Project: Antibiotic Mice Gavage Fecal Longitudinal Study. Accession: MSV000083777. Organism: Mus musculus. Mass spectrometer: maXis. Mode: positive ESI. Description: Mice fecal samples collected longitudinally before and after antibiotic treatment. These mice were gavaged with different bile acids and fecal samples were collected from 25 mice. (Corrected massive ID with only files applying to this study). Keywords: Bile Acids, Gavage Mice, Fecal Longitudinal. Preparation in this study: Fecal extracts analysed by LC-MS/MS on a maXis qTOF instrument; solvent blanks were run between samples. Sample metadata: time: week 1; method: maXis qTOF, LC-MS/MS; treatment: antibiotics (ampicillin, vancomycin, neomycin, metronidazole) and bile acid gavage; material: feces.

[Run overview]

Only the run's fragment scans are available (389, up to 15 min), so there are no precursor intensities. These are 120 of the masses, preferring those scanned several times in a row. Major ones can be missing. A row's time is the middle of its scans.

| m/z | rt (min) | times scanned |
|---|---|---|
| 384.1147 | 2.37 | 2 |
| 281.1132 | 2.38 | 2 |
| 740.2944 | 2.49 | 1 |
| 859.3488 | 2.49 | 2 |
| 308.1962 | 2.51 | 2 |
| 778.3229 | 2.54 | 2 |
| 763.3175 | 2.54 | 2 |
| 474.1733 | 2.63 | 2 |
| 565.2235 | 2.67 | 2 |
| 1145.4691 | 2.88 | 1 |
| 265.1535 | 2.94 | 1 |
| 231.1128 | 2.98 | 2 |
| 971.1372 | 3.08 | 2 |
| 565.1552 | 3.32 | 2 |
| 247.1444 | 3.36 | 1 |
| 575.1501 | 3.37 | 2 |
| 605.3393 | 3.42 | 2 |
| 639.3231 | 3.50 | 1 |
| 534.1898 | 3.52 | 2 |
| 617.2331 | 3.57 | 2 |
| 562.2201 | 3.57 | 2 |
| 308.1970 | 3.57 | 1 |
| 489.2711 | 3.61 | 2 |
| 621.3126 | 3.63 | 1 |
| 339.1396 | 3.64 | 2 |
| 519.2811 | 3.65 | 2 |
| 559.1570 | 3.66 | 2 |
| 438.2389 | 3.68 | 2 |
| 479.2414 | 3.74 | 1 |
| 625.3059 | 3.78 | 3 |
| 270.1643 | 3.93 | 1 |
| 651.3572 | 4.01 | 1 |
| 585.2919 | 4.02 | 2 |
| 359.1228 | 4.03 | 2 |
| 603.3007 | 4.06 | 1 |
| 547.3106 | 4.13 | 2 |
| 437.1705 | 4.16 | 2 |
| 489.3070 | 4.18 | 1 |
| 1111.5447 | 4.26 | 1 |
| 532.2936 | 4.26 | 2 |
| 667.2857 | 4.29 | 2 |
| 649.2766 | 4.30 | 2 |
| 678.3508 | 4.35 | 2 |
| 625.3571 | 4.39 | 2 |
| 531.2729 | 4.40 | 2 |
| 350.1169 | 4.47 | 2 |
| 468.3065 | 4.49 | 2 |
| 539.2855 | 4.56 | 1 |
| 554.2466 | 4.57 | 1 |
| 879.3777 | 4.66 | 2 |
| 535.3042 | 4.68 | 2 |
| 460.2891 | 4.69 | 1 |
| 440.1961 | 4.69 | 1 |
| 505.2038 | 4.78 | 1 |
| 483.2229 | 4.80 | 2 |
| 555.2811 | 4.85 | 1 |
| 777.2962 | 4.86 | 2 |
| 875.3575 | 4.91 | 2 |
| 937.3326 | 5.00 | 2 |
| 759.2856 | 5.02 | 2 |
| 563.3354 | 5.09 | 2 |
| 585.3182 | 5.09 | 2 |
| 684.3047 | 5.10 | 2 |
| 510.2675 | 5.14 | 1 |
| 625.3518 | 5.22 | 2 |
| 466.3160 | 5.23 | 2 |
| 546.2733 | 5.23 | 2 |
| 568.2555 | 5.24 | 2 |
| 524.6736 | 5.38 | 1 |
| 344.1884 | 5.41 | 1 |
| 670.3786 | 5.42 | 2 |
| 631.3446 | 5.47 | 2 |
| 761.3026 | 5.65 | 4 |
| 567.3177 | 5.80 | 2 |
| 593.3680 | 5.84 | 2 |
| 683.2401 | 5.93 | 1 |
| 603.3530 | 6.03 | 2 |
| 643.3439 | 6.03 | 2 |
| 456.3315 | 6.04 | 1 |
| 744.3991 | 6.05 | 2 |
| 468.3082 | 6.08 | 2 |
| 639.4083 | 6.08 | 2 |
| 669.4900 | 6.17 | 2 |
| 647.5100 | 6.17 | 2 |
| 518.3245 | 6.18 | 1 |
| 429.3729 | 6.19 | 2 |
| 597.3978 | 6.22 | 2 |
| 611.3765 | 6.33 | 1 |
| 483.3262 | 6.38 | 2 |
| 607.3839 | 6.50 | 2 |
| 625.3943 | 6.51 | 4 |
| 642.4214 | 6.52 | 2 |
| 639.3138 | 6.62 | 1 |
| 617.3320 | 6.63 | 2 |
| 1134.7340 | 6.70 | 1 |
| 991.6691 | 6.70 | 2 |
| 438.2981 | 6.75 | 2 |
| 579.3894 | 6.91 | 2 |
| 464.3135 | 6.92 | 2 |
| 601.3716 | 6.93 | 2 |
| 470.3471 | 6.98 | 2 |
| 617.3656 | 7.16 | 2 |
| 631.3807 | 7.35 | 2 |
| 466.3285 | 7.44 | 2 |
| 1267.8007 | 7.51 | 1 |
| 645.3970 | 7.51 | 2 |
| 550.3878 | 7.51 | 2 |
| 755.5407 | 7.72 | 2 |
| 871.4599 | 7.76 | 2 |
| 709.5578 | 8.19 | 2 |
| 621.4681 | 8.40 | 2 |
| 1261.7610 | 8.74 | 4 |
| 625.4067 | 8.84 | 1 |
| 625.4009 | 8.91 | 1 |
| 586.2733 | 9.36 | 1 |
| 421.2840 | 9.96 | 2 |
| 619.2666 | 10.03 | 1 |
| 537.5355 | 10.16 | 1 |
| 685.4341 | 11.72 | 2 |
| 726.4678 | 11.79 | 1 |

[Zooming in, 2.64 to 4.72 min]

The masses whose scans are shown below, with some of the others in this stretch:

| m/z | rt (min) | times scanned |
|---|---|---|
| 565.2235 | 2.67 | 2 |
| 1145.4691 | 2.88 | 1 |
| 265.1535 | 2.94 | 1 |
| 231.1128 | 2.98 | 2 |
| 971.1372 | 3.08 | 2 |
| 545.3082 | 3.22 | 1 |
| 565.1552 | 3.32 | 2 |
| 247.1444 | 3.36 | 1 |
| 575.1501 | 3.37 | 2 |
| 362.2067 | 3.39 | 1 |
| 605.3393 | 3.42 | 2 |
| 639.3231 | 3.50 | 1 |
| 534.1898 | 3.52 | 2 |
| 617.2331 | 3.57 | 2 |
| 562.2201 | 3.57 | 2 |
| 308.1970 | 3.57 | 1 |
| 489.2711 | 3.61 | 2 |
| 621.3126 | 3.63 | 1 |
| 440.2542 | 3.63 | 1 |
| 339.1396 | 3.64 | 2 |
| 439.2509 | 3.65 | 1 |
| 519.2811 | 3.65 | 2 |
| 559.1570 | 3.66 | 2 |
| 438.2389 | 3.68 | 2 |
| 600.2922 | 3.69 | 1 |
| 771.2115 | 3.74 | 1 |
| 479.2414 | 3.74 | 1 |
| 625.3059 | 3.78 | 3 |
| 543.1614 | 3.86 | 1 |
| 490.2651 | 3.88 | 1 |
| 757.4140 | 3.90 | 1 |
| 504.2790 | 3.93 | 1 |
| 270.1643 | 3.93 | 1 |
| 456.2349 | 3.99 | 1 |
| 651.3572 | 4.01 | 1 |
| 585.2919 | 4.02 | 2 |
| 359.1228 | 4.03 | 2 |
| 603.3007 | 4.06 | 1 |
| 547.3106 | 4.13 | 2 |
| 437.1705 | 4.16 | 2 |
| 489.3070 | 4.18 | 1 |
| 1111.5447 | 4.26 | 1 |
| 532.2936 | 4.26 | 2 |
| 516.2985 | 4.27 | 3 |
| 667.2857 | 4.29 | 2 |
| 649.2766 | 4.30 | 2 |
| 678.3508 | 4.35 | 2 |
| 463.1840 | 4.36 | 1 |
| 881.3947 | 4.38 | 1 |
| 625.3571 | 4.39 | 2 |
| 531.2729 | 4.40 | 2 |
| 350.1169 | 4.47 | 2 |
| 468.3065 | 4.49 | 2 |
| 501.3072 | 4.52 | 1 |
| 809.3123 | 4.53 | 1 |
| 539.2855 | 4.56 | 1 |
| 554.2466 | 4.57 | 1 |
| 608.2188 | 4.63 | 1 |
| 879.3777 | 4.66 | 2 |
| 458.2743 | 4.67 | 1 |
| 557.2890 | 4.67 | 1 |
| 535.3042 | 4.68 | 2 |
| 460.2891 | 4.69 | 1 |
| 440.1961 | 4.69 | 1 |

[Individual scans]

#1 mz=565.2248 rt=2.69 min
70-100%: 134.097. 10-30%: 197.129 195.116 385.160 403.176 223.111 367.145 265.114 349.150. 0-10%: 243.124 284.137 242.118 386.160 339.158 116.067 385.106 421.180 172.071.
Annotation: Neutral losses: C6H12O6 to 385.160. Low-mass fragments fit 172.071 C6H10N3O3+, 134.097 C9H12N+.

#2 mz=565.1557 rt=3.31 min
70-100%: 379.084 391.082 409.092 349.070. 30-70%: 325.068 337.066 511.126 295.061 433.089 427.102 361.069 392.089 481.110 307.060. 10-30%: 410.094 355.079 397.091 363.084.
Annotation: Ion formula C26H29O14+; adduct and structure open.

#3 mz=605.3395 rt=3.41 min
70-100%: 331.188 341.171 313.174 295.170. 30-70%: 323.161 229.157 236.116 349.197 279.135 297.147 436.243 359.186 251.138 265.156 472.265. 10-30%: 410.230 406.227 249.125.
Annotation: C27H49N4O11+; most likely C27H48N4O11 as [M+H]+. No structure assigned. Likely class: Carboxylic acids and derivatives.
Peak formulas, by exact mass: 472.265: C22H38N3O8+ | 349.197: C15H29N2O7+ | 341.171: C16H25N2O6+ | 323.161: C16H23N2O5+ | 295.170: C20H23O2+ | 279.135: C14H19N2O4+ | 265.156: C17H19N3+• | 251.138: C13H19N2O3+ | 249.125: C13H17N2O3+ | 236.116: C12H16N2O3+•

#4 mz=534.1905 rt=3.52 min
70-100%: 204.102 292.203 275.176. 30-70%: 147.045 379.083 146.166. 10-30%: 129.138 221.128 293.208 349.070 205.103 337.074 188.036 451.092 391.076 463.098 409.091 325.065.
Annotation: C25H32N3O8S+; most likely C25H31N3O8S as [M+H]+. No structure assigned.
Peak formulas, by exact mass: 409.091: C17H19N3O7S+• | 379.083: C18H19O7S+ | 349.070: C12H17N2O8S+ | 337.074: C16H17O6S+ | 292.203: C16H26N3O2+ | 275.176: C16H23N2O2+ | 221.128: C12H17N2O2+ | 204.102: C12H14NO2+ | 146.166: C7H20N3+ | 129.138: C7H17N2+
Structure candidates for C25H31N3O8S [M+H]+, most likely first: O=C(C=Cc1ccc(O)cc1)NCCCCNCCCNC(=O)C=Cc1ccc(O)c(OS(=O)(=O)O)c1 (in silico): 0.12 | O=C(C=Cc1ccc(O)cc1)NCCCCNCCCNC(=O)C=Cc1ccc(OS(=O)(=O)O)c(O)c1 (in silico): 0.05 | something else: 0.83

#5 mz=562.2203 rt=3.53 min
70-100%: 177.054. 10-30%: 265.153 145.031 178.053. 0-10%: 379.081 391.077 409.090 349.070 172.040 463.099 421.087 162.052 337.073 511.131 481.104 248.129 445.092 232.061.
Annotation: C27H36N3O8S+; most likely C27H35N3O8S as [M+H]+. No structure assigned. Likely class: Cinnamic acids and derivatives.
Peak formulas, by exact mass: 349.070: C12H17N2O8S+ | 337.073: C16H17O6S+ | 265.153: C14H21N2O3+ | 248.129: C14H18NO3+ | 232.061: C12H10NO4+ | 178.053: C6H12NO3S+ | 177.054: C10H9O3+ | 162.052: C4H8N3O4+
Structure candidates for C27H35N3O8S [M+H]+, most likely first: COc1cc(C=CC(=O)NCCCCNC(=O)CC(SCC(N)C(=O)O)c2ccc(O)c(OC)c2)ccc1O (in silico): 0.17 | something else: 0.83

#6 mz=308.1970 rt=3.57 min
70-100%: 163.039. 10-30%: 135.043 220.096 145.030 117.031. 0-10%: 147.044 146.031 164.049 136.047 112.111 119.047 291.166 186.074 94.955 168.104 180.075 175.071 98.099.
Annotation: C16H26N3O3+; most likely C16H25N3O3 as [M+H]+. No structure assigned.
Peak formulas, by exact mass: 220.096: C12H14NO3+ loss of C4H12N2 | 163.039: C9H7O3+ | 147.044: C9H7O2+
Structure candidates for C16H25N3O3 [M+H]+, most likely first: N-caffeoylspermidine, NCCCCNCCCNC(=O)C=Cc1ccc(O)c(O)c1: 0.33 | NCCCNCCCCNC(=O)C=Cc1ccc(O)c(O)c1 (in silico): 0.14 | something else: 0.53

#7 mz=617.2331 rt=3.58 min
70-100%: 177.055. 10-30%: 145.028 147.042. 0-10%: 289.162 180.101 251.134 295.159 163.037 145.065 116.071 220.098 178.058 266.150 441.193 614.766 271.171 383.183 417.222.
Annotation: C30H37N2O12+; most likely C30H36N2O12 as [M+H]+. No structure assigned. A better scan would help confirm this.
Peak formulas, by exact mass: 220.098: C12H14NO3+ | 180.101: C10H14NO2+ | 177.055: C10H9O3+ | 145.065: C10H9O+ | 145.028: C9H5O2+ | 116.071: C5H10NO2+
Structure candidates for C30H36N2O12 [M+H]+, most likely first: COc1cc(C=CC(=O)NCCCCNC(=O)C=Cc2ccc(OC3OC(C(=O)O)C(O)C(O)C3O)c(OC)c2)ccc1O (in silico): 0.18 | something else: 0.82

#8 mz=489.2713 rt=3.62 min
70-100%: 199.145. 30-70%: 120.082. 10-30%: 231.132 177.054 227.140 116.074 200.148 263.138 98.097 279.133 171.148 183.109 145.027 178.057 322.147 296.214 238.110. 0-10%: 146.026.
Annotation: Low-mass fragments fit 98.097 C6H12N+.

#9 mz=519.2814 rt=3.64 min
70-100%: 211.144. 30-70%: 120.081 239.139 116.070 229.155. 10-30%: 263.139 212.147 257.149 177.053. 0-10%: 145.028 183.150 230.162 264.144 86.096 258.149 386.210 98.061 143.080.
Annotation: C26H39N4O7+; most likely C26H38N4O7 as [M+H]+. No structure assigned. Likely class: Carboxylic acids and derivatives.
Peak formulas, by exact mass: 263.139: C14H19N2O3+ | 257.149: C12H21N2O4+ | 239.139: C12H19N2O3+ | 229.155: C11H21N2O3+ | 211.144: C11H19N2O2+ | 183.150: C10H19N2O+ | 177.053: C8H7N3O2+• | 145.028: C9H5O2+ | 120.081: C8H10N+ | 116.070: C5H10NO2+ | 86.096: C5H12N+

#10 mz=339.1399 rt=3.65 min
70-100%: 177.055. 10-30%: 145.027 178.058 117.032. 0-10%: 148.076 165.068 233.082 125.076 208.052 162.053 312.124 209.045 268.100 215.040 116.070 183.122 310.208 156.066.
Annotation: Low-mass fragments fit 156.066 C7H10NO3+, 116.070 C5H10NO2+.

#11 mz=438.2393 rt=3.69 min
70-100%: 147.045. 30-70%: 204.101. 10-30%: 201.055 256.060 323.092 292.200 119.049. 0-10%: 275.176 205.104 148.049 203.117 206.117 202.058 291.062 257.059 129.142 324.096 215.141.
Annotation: [M+H]+ of C25H31N3O4; a weak lead is Dicoumaroyl Spermidine, O=C(C=Cc1ccc(O)cc1)NCCCCNCCCNC(=O)C=Cc1ccc(O)cc1 or something close to it.
Peak formulas, by exact mass: 292.200: C16H26N3O2+ | 275.176: C16H23N2O2+ | 256.060: C14H10NO4+ | 206.117: C12H16NO2+ | 204.101: C12H14NO2+ | 203.117: C12H15N2O+ | 201.055: C12H9O3+ | 147.045: C9H7O2+ | 119.049: C8H7O+
Structure candidates for C25H31N3O4 [M+H]+, most likely first: Dicoumaroyl Spermidine, O=C(C=Cc1ccc(O)cc1)NCCCCNCCCNC(=O)C=Cc1ccc(O)cc1: 0.26 | O=C1CC(c2ccc(O)cc2)NCCCN(C(=O)C=Cc2ccc(O)cc2)CCCCN1: 0.11 | O=C1CC(c2ccc(O)cc2)NCCCCN(C(=O)C=Cc2ccc(O)cc2)CCCN1 (in silico): 0.03 | something else: 0.60

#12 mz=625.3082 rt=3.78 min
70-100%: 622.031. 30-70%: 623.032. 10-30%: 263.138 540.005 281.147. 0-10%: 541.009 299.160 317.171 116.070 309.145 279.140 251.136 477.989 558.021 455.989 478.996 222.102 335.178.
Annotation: C29H45N4O11+; most likely C29H44N4O11 as [M+H]+. No structure assigned. Much of the strong signal is not assigned to this ion.

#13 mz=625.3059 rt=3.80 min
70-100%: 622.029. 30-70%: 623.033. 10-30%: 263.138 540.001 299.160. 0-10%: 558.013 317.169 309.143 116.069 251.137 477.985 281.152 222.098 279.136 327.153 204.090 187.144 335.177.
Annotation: C29H45N4O11+; most likely C29H44N4O11 as [M+H]+. No structure assigned. Much of the strong signal is not assigned to this ion.

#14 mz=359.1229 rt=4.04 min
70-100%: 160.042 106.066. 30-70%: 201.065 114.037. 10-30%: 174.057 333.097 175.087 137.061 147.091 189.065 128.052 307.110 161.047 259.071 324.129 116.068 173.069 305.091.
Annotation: Neutral losses: 3 H2O to 305.091. Low-mass fragments fit 147.091 C9H11N2+, 137.061 C8H9O2+.

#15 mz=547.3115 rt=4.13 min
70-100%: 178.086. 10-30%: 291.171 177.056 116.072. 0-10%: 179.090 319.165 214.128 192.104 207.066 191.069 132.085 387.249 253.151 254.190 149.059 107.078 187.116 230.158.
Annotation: C28H43N4O7+; most likely C28H42N4O7 as [M+H]+. No structure assigned.
Peak formulas, by exact mass: 319.165: C17H23N2O4+ | 291.171: C16H23N2O3+ | 178.086: C10H12NO2+ | 177.056: C13H7N+•

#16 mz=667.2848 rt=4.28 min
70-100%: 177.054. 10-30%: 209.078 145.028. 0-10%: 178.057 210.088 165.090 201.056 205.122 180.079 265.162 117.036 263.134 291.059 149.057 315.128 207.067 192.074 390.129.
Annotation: Best ion formula, uncertain: C35H43N2O11+.
Peak formulas, by exact mass: 205.122: C13H17O2+ | 177.054: C10H9O3+ | 165.090: C10H13O2+ | 145.028: C9H5O2+

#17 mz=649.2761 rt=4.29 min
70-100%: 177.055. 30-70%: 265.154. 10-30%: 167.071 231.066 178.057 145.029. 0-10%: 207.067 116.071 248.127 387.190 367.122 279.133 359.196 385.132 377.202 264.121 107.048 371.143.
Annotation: C35H41N2O10+; most likely C35H40N2O10 as [M+H]+. No structure assigned. A better scan would help confirm this.
Peak formulas, by exact mass: 387.190: C21H27N2O5+ | 377.202: C27H25N2+ | 359.196: C20H27N2O4+ | 279.133: C14H19N2O4+ | 265.154: C14H21N2O3+ | 264.121: C14H18NO4+ | 248.127: C14H18NO3+ | 231.066: C13H11O4+ | 177.055: C10H9O3+ | 167.071: C9H11O3+ | 116.071: C5H10NO2+

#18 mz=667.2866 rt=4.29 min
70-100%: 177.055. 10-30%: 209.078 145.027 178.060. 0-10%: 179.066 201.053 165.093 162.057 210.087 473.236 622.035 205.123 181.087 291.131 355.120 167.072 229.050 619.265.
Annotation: Best ion formula, uncertain: C35H43N2O11+.
Peak formulas, by exact mass: 473.236: C23H37O10+ | 205.123: C13H17O2+ | 179.066: C5H11N2O5+ | 177.055: C10H9O3+

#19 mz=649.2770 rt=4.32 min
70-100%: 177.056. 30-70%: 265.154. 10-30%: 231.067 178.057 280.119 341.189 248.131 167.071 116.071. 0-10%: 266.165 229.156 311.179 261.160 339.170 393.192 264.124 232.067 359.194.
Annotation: C35H41N2O10+; most likely C35H40N2O10 as [M+H]+. No structure assigned. A better scan would help confirm this.
Peak formulas, by exact mass: 393.192: C21H29O7+ | 341.189: C25H25O+ | 339.170: C20H23N2O3+ | 280.119: C14H18NO5+ | 265.154: C14H21N2O3+ | 264.124: C14H18NO4+ | 261.160: C15H21N2O2+ | 248.131: C17H16N2+• | 232.067: C5H14NO9+ | 231.067: C16H9NO+• | 229.156: C11H21N2O3+ | 167.071: C9H11O3+ | 116.071: C5H10NO2+

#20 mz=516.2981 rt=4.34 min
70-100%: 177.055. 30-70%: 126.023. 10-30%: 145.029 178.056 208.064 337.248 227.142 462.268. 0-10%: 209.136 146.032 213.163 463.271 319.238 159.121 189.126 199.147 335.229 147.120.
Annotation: Best ion formula, uncertain: C26H46NO7S+.
Peak formulas, by exact mass: 463.271: C23H43O7S+ loss of C3H3N | 462.268: C26H40NO4S+ loss of 3 H2O | 227.142: C16H19O+ | 213.163: C16H21+ | 209.136: C13H21S+ | 208.064: C7H14NO4S+ | 199.147: C15H19+ | 177.055: C10H9O3+ | 147.120: C8H19S+ | 145.029: C9H5O2+ | 126.023: C2H8NO3S+
Structure candidates for C26H45NO7S [M+H]+, most likely first: CC(CCC(=O)NCCS(=O)(=O)O)C1CCC2C3(O)CCC4CC(O)CCC4(C)C3CC(O)C12C: 0.08 | CC(CCC(=O)NCCS(=O)(=O)O)C1CCC2C3CC(O)C4CC(O)CCC4(C)C3CC(O)C12C: 0.06 | Taurocholic acid, CC(CCC(=O)NCCS(=O)(=O)O)C1CCC2C3C(O)CC4CC(O)CCC4(C)C3CC(O)C12C: 0.04 | something else: 0.82

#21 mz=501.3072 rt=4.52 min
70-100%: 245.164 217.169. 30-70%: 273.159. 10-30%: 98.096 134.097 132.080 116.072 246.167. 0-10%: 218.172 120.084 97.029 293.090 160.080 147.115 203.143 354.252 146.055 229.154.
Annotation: Low-mass fragments fit 134.097 C9H12N+, 98.096 C6H12N+, 97.029 C5H5O2+.

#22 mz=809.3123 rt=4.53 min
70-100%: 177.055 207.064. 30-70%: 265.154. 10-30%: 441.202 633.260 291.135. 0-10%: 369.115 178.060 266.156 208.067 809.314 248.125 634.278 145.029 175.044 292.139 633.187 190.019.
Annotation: Best ion formula, uncertain: C41H49N2O15+.
Peak formulas, by exact mass: 809.314: precursor | 634.278: C39H40NO7+ | 633.260: C38H37N2O7+ | 441.202: C24H29N2O6+ | 369.115: C12H21N2O11+ | 291.135: C15H19N2O4+ | 265.154: C14H21N2O3+ | 207.064: C11H11O4+ | 177.055: C10H9O3+

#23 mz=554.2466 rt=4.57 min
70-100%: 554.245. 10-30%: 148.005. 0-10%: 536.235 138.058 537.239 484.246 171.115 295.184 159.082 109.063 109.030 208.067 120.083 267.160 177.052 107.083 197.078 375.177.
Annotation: Neutral losses: H2O to 536.235.

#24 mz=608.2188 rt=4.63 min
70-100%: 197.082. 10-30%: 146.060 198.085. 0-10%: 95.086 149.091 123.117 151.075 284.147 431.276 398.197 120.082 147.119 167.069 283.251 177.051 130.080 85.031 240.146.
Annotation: Best ion formula, uncertain: C25H38NO16+.
Peak formulas, by exact mass: 398.197: C23H28NO5+ | 197.082: C10H13O4+ | 167.069: C9H11O3+ | 151.075: C9H11O2+ | 146.060: C9H8NO+ | 123.117: C9H15+ | 120.082: C8H10N+ | 95.086: C7H11+

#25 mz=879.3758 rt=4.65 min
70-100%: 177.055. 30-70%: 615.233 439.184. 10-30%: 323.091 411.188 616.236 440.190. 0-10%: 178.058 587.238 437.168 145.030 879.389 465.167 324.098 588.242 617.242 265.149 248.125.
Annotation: C48H55N4O12+; most likely C48H54N4O12 as [M+H]+. No structure assigned.
Peak formulas, by exact mass: 879.389: precursor | 177.055: C10H9O3+

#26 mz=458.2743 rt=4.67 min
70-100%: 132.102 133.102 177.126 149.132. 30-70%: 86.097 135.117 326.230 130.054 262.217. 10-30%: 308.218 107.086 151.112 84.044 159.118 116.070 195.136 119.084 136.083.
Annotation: Low-mass fragments fit 151.112 C10H15O+, 149.132 C11H17+, 135.117 C10H15+, 133.102 C10H13+, 132.102 C6H14NO2+, 116.070 C5H10NO2+, 107.086 C8H11+, 86.097 C5H12N+, 84.044 C4H6NO+. Often a marker: 86.097 (leucine or isoleucine immonium), 84.044 (glutamate or glutamine fragment); isomers are possible.

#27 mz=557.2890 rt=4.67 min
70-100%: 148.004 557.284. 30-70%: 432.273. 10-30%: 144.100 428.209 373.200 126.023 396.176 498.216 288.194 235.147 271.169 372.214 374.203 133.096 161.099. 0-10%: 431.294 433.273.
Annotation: Best ion formula, uncertain: C25H46N2NaO8S+. Another ion of the same compound would help confirm this.
Peak formulas, by exact mass: 557.284: precursor | 498.216: C22H37NNaO8S+ loss of C3H9N | 396.176: C18H29NaO8+• | 161.099: C8H17OS+ | 148.004: C2H7NNaO3S+ | 126.023: C2H8NO3S+

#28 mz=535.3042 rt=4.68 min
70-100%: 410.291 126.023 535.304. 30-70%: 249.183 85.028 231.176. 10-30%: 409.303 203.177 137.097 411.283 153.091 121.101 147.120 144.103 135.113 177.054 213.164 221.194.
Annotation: C25H47N2O8S+; most likely C25H46N2O8S as [M+H]+. No structure assigned.
Peak formulas, by exact mass: 535.304: precursor | 411.283: C22H39N2O5+ | 213.164: C16H21+ | 177.054: C10H9O3+ | 153.091: C9H13O2+ | 147.120: C8H19S+ | 144.103: C7H14NO2+ | 135.113: C5H15N2O2+ | 121.101: C9H13+ | 85.028: C4H5O2+
Structure candidates for C25H46N2O8S [M+H]+, most likely first: C[N+](C)(C)CC(CC(=O)[O-])OC(=O)CCCCCCCC=CCCCCCC(=O)NCCS(=O)(=O)O (in silico): 0.22 | something else: 0.78

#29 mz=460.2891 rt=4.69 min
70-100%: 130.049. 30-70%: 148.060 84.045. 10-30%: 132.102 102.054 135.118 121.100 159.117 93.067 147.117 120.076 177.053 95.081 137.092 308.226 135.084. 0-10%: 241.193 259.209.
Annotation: Best ion formula, uncertain: C23H42NO8+.
Peak formulas, by exact mass: 159.117: C12H15+ | 147.117: C11H15+

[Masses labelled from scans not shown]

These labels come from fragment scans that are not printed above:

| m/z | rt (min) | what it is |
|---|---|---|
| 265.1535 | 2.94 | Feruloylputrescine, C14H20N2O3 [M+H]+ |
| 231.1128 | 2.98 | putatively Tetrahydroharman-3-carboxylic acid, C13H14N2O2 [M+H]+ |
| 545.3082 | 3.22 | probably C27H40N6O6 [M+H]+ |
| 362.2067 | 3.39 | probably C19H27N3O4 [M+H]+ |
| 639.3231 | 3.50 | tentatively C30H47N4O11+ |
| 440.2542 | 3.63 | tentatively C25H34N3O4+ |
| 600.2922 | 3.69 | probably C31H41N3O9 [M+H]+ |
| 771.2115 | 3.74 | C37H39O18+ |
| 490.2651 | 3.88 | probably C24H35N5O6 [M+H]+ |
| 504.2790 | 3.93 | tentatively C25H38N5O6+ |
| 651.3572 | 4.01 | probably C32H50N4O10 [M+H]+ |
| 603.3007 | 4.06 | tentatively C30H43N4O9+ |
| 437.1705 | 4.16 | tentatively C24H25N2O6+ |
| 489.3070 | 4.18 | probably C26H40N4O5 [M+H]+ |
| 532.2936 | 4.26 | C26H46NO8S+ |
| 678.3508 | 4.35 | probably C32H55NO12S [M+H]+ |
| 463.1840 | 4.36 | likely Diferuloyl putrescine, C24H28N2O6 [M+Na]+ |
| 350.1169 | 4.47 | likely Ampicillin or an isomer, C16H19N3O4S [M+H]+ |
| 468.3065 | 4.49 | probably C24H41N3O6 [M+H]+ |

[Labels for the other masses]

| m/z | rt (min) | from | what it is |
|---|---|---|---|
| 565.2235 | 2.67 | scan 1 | no label |
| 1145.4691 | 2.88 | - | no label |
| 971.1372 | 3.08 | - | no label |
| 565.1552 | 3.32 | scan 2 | probably C26H29O14+ |
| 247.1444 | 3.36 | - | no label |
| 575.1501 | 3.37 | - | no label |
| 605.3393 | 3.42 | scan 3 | probably C27H48N4O11 [M+H]+ |
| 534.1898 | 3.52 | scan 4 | probably C25H31N3O8S [M+H]+ |
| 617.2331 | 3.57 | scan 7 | probably C30H36N2O12 [M+H]+ |
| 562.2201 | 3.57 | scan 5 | probably C27H35N3O8S [M+H]+ |
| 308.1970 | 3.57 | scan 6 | probably C16H25N3O3 [M+H]+ |
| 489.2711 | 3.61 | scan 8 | no label |
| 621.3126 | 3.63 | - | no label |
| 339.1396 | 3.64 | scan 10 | no label |
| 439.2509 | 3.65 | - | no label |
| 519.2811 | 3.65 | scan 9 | probably C26H38N4O7 [M+H]+ |
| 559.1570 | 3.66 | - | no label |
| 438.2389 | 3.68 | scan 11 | tentatively Dicoumaroyl Spermidine or an isomer, C25H31N3O4 [M+H]+ |
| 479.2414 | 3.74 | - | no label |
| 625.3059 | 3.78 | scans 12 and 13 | probably C29H44N4O11 [M+H]+ (the spectrum may be mixed) |
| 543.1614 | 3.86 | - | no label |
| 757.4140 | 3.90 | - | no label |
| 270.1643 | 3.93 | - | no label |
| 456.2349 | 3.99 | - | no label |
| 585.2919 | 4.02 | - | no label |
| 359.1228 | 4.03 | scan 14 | no label |
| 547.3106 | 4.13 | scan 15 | probably C28H42N4O7 [M+H]+ |
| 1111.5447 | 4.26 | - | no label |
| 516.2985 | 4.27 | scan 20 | tentatively C26H46NO7S+ |
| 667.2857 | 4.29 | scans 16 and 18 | tentatively C35H43N2O11+ |
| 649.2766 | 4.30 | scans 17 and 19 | probably C35H40N2O10 [M+H]+ |
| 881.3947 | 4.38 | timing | probably [2M+H]+ of the molecule that gives 463.1840 (likely Diferuloyl putrescine) |
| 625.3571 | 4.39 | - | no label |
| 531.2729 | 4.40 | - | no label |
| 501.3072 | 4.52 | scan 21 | no label |
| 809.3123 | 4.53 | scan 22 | tentatively C41H49N2O15+ |
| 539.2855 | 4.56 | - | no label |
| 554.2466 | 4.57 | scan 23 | no label |
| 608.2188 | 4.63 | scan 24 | tentatively C25H38NO16+ |
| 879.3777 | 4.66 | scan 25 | probably C48H54N4O12 [M+H]+ |
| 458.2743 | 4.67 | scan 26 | no label |
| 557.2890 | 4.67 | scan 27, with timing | probably [M+Na]+ of the molecule that gives 535.3042 (C25H46N2O8S) |
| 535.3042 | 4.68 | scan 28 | probably C25H46N2O8S [M+H]+ |
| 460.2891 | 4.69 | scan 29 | tentatively C23H42NO8+ |
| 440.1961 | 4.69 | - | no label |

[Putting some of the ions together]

- At 4.36 min, 2 masses probably come from one molecule, likely Diferuloyl putrescine (C24H28N2O6): 463.1840 [M+Na]+ and 881.3947 [2M+H]+.
- At 4.68 min, 2 masses probably come from one molecule, C25H46N2O8S: 535.3042 [M+H]+ and 557.2890 [M+Na]+.